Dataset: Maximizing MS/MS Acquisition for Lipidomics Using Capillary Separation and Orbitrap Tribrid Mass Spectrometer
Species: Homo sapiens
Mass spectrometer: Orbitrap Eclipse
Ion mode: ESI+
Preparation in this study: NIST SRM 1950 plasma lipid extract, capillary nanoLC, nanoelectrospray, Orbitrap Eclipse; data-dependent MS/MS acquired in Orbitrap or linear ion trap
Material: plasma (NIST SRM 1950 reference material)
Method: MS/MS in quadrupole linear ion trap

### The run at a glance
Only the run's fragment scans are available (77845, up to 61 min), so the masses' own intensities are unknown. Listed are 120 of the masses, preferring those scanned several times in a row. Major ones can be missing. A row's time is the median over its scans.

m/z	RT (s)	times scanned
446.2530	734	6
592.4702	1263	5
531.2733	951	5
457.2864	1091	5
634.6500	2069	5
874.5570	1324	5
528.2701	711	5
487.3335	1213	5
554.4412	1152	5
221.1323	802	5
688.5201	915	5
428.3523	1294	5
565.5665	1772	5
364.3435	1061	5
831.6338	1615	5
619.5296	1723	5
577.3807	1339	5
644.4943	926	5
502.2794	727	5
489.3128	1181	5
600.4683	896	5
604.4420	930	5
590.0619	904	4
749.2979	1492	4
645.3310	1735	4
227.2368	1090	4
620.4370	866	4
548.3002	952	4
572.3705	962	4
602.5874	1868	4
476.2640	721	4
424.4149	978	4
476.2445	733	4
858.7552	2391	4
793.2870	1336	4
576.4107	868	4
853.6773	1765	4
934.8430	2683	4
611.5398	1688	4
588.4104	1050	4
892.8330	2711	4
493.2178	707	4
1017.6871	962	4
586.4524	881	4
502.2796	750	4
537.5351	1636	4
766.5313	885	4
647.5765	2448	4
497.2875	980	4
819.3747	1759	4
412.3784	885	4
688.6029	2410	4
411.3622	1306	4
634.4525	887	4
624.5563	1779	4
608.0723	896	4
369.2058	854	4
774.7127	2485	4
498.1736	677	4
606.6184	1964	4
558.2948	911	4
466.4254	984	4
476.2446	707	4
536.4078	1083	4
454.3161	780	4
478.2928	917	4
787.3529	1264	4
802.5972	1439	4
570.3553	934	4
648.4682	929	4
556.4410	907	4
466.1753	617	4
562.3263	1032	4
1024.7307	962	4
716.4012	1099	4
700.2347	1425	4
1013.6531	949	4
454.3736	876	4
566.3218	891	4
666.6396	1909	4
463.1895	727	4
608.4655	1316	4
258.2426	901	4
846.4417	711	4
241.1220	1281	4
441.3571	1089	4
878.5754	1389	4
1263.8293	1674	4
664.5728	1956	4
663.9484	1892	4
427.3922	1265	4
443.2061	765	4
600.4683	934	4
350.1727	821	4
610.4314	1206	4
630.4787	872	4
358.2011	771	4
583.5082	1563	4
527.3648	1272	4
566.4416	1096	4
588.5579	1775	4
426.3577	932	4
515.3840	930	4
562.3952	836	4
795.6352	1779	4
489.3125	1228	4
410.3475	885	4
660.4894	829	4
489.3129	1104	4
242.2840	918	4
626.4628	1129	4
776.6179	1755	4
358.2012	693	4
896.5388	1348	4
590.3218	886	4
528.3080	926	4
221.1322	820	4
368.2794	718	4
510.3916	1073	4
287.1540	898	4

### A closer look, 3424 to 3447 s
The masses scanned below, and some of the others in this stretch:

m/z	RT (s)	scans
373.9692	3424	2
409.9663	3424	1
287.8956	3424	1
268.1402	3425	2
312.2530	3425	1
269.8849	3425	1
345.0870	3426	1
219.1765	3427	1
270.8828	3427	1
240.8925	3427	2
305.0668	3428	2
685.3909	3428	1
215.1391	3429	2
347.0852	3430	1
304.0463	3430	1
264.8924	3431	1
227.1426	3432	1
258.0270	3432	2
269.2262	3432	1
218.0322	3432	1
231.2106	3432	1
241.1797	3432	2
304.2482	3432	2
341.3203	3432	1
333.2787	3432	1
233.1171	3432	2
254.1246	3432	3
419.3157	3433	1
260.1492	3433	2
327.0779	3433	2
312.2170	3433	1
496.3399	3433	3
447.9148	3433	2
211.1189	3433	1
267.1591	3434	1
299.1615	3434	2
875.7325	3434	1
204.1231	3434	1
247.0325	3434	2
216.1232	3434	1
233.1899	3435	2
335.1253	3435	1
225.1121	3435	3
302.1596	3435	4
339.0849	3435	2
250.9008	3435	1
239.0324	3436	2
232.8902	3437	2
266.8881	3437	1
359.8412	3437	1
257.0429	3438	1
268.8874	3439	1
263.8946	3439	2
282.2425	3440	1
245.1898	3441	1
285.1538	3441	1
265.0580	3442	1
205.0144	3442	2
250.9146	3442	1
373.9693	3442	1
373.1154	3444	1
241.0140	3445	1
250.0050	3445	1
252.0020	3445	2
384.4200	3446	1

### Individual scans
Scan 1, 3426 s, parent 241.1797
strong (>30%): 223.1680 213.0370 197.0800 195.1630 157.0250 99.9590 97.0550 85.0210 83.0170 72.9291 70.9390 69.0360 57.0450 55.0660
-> Ion formula probably C14H25O3+. Much of the strong signal is not assigned to this ion.

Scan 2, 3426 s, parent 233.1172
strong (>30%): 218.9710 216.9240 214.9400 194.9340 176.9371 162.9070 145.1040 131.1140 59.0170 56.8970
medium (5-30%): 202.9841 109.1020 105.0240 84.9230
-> Ion formula probably C14H17O3+. This ion alone may not settle the call. Much of the strong signal is not assigned to this ion.

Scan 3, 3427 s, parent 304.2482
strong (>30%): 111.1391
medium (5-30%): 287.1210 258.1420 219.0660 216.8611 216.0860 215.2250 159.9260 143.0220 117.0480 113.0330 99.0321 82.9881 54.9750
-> The ion is C16H34NO4+. This scan alone may not settle the call. Much of the strong signal is not assigned to this ion.

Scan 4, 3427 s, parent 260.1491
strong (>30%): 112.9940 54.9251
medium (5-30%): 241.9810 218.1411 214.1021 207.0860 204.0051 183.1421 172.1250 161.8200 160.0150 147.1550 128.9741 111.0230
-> Ion formula probably C12H22NO5+. This scan alone may not settle the call. Much of the strong signal is not assigned to this ion.

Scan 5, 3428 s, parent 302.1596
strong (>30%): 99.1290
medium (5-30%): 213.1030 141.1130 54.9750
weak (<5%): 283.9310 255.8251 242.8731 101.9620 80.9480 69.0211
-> The ion is C14H24NO6+. This scan alone may not settle the call. Much of the strong signal is not assigned to this ion.

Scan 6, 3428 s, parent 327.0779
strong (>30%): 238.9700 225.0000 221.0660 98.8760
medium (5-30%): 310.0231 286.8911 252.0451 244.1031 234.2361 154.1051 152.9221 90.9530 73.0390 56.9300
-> Precursor loses C2H5NO2 to 252.0451.

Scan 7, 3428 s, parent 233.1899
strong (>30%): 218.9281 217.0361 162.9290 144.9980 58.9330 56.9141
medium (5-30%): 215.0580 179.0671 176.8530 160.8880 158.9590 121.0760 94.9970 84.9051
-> No annotation.

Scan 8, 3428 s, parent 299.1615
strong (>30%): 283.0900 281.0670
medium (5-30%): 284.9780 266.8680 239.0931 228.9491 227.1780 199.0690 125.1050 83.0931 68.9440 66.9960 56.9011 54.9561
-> Ion formula probably C17H24NaO3+. This ion alone may not settle the call.

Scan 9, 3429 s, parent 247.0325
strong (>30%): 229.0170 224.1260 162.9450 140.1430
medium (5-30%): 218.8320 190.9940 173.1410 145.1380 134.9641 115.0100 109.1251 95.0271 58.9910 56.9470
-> No annotation.

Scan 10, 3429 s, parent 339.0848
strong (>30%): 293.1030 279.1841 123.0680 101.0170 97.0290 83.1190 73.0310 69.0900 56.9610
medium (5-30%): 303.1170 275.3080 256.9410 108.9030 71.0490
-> Not annotated.

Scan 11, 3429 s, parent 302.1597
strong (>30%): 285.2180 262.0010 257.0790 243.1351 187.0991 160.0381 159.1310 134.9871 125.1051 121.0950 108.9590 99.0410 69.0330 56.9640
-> Ion formula probably C14H24NO6+. This scan alone may not settle the call. Much of the strong signal is not assigned to this ion.

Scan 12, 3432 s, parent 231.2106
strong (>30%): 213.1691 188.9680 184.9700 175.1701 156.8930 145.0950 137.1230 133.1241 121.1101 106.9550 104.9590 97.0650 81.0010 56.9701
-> No confident match or formula.

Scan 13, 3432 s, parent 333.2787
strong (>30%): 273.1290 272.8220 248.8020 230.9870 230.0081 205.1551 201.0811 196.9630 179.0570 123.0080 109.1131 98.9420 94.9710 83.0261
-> Ion formula probably C22H37O2+. Much of the strong signal is not assigned to this ion.

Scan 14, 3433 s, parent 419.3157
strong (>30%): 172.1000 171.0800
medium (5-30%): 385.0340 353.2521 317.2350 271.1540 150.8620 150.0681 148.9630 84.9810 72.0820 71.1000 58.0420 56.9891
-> Ion formula probably C26H43O4+. Much of the strong signal is not assigned to this ion.

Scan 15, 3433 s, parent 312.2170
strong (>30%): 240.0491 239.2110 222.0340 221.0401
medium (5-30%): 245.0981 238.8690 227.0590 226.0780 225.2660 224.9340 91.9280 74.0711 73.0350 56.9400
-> Ion formula probably C17H30NO4+. Much of the strong signal is not assigned to this ion.

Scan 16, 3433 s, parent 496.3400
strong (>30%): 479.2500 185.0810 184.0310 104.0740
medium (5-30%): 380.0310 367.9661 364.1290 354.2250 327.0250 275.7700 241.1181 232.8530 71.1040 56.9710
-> Ion formula probably C24H51NO7P+. Much of the strong signal is not assigned to this ion.

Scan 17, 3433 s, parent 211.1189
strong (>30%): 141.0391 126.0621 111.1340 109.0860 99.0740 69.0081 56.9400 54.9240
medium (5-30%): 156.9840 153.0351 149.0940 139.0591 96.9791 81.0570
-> No annotation.

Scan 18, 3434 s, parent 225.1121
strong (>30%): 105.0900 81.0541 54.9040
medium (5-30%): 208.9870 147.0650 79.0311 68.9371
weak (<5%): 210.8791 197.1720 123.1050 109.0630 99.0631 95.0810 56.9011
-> The ion is C12H17O4+. This scan alone may not settle the call.

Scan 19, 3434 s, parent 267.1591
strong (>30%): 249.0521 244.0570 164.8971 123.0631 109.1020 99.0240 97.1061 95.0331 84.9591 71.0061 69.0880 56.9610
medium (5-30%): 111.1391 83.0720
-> Ion formula probably C15H23O4+. Much of the strong signal is not assigned to this ion.

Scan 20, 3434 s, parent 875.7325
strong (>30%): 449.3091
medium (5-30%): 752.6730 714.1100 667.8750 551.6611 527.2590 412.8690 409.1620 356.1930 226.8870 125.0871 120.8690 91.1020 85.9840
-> Ion formula probably C52H100NaO8+. This ion alone may not settle the call.

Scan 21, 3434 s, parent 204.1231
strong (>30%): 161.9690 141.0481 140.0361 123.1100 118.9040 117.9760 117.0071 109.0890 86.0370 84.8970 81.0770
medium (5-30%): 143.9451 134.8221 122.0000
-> Ion formula probably C9H18NO4+.

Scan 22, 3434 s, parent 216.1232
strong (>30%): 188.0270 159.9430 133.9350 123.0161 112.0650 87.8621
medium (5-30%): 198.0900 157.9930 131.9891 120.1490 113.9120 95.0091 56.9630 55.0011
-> Ion formula probably C10H18NO4+. Much of the strong signal is not assigned to this ion.

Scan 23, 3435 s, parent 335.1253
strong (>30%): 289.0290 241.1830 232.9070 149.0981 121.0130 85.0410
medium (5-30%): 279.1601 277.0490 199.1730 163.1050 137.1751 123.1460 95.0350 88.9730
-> No confident match or formula.

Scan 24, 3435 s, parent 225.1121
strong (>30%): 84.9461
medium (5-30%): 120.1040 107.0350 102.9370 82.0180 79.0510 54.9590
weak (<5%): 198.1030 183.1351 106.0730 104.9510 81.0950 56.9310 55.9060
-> The ion is C12H17O4+. This scan alone may not settle the call. Much of the strong signal is not assigned to this ion.

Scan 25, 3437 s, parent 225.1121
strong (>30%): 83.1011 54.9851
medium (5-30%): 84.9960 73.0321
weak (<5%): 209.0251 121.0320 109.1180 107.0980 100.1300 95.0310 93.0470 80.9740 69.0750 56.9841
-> The ion is C12H17O4+. This scan alone may not settle the call. Much of the strong signal is not assigned to this ion.

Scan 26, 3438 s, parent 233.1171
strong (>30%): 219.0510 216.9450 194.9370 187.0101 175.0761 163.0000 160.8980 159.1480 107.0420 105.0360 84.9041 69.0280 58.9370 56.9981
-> Ion formula probably C14H17O3+. This ion alone may not settle the call. Much of the strong signal is not assigned to this ion.

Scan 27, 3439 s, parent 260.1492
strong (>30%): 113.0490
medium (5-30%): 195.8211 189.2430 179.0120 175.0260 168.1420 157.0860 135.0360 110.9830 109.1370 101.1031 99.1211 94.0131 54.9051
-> Ion formula probably C12H22NO5+. Much of the strong signal is not assigned to this ion.

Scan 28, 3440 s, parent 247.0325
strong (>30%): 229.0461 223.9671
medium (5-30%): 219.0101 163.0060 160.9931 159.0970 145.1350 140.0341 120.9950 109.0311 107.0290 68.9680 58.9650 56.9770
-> No confident match or formula.

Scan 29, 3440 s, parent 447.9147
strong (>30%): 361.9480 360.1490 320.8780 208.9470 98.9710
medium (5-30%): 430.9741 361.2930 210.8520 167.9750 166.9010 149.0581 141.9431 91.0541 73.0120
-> Likely inorganic or metal-containing ion.

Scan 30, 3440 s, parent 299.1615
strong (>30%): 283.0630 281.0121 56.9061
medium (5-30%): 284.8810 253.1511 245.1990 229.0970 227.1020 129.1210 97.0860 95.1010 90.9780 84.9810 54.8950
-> Ion formula probably C17H24NaO3+. This ion alone may not settle the call.

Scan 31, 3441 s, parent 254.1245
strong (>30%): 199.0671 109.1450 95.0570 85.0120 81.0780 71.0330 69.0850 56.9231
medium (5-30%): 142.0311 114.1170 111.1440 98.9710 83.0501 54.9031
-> Unknown.

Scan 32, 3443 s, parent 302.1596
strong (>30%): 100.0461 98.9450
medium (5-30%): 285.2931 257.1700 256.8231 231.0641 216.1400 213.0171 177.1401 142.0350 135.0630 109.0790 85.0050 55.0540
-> The ion is C14H24NO6+. This scan alone may not settle the call. Much of the strong signal is not assigned to this ion.

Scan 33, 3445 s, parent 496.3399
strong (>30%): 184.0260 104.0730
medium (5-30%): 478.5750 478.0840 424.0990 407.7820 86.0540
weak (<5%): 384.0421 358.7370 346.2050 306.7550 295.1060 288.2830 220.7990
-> Ion formula probably C24H51NO7P+. This scan alone may not settle the call. Much of the strong signal is not assigned to this ion.

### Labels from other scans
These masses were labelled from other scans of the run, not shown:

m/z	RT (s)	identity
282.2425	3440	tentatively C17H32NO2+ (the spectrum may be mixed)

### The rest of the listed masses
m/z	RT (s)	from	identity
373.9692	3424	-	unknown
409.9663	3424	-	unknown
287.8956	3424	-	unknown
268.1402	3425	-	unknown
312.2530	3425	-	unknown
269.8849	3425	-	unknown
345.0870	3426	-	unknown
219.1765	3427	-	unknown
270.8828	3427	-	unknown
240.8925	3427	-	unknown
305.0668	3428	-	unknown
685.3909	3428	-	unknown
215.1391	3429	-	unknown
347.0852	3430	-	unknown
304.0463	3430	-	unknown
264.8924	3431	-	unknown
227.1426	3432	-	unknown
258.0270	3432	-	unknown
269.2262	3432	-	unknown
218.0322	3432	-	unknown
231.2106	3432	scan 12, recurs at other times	unknown (perhaps background, or a peak's tail)
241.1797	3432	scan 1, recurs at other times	tentatively C14H25O3+ (the spectrum may be mixed) (perhaps background, or a peak's tail)
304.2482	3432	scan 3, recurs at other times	probably C16H34NO4+ (the spectrum may be mixed) (perhaps background, or a peak's tail)
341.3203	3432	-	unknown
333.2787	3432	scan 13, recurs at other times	tentatively C22H37O2+ (the spectrum may be mixed) (perhaps background, or a peak's tail)
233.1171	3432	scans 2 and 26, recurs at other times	tentatively C14H17O3+ (the spectrum may be mixed) (perhaps background, or a peak's tail)
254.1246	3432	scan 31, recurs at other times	unknown (perhaps background, or a peak's tail)
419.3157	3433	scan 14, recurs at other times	tentatively C26H43O4+ (the spectrum may be mixed) (perhaps background, or a peak's tail)
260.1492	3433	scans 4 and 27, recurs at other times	tentatively C12H22NO5+ (the spectrum may be mixed) (perhaps background, or a peak's tail)
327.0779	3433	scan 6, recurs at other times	unknown (perhaps background, or a peak's tail)
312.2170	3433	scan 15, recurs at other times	tentatively C17H30NO4+ (the spectrum may be mixed) (perhaps background, or a peak's tail)
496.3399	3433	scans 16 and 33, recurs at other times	tentatively C24H51NO7P+ (the spectrum may be mixed) (perhaps background, or a peak's tail)
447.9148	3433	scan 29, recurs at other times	probably an inorganic or metal-containing ion (perhaps background, or a peak's tail)
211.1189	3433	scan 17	unknown
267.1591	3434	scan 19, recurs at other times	tentatively C15H23O4+ (the spectrum may be mixed) (perhaps background, or a peak's tail)
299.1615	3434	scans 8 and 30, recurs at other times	tentatively C17H24NaO3+ (perhaps background, or a peak's tail)
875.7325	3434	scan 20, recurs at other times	tentatively C52H100NaO8+ (perhaps background, or a peak's tail)
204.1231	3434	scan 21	tentatively C9H18NO4+
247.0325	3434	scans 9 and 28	unknown
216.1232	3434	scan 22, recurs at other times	tentatively C10H18NO4+ (the spectrum may be mixed) (perhaps background, or a peak's tail)
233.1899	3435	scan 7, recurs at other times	unknown (perhaps background, or a peak's tail)
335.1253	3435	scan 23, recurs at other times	unknown (perhaps background, or a peak's tail)
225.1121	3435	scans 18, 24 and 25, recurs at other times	probably C12H17O4+ (perhaps background, or a peak's tail)
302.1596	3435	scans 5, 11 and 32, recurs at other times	probably C14H24NO6+ (the spectrum may be mixed) (perhaps background, or a peak's tail)
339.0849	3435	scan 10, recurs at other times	unknown (perhaps background, or a peak's tail)
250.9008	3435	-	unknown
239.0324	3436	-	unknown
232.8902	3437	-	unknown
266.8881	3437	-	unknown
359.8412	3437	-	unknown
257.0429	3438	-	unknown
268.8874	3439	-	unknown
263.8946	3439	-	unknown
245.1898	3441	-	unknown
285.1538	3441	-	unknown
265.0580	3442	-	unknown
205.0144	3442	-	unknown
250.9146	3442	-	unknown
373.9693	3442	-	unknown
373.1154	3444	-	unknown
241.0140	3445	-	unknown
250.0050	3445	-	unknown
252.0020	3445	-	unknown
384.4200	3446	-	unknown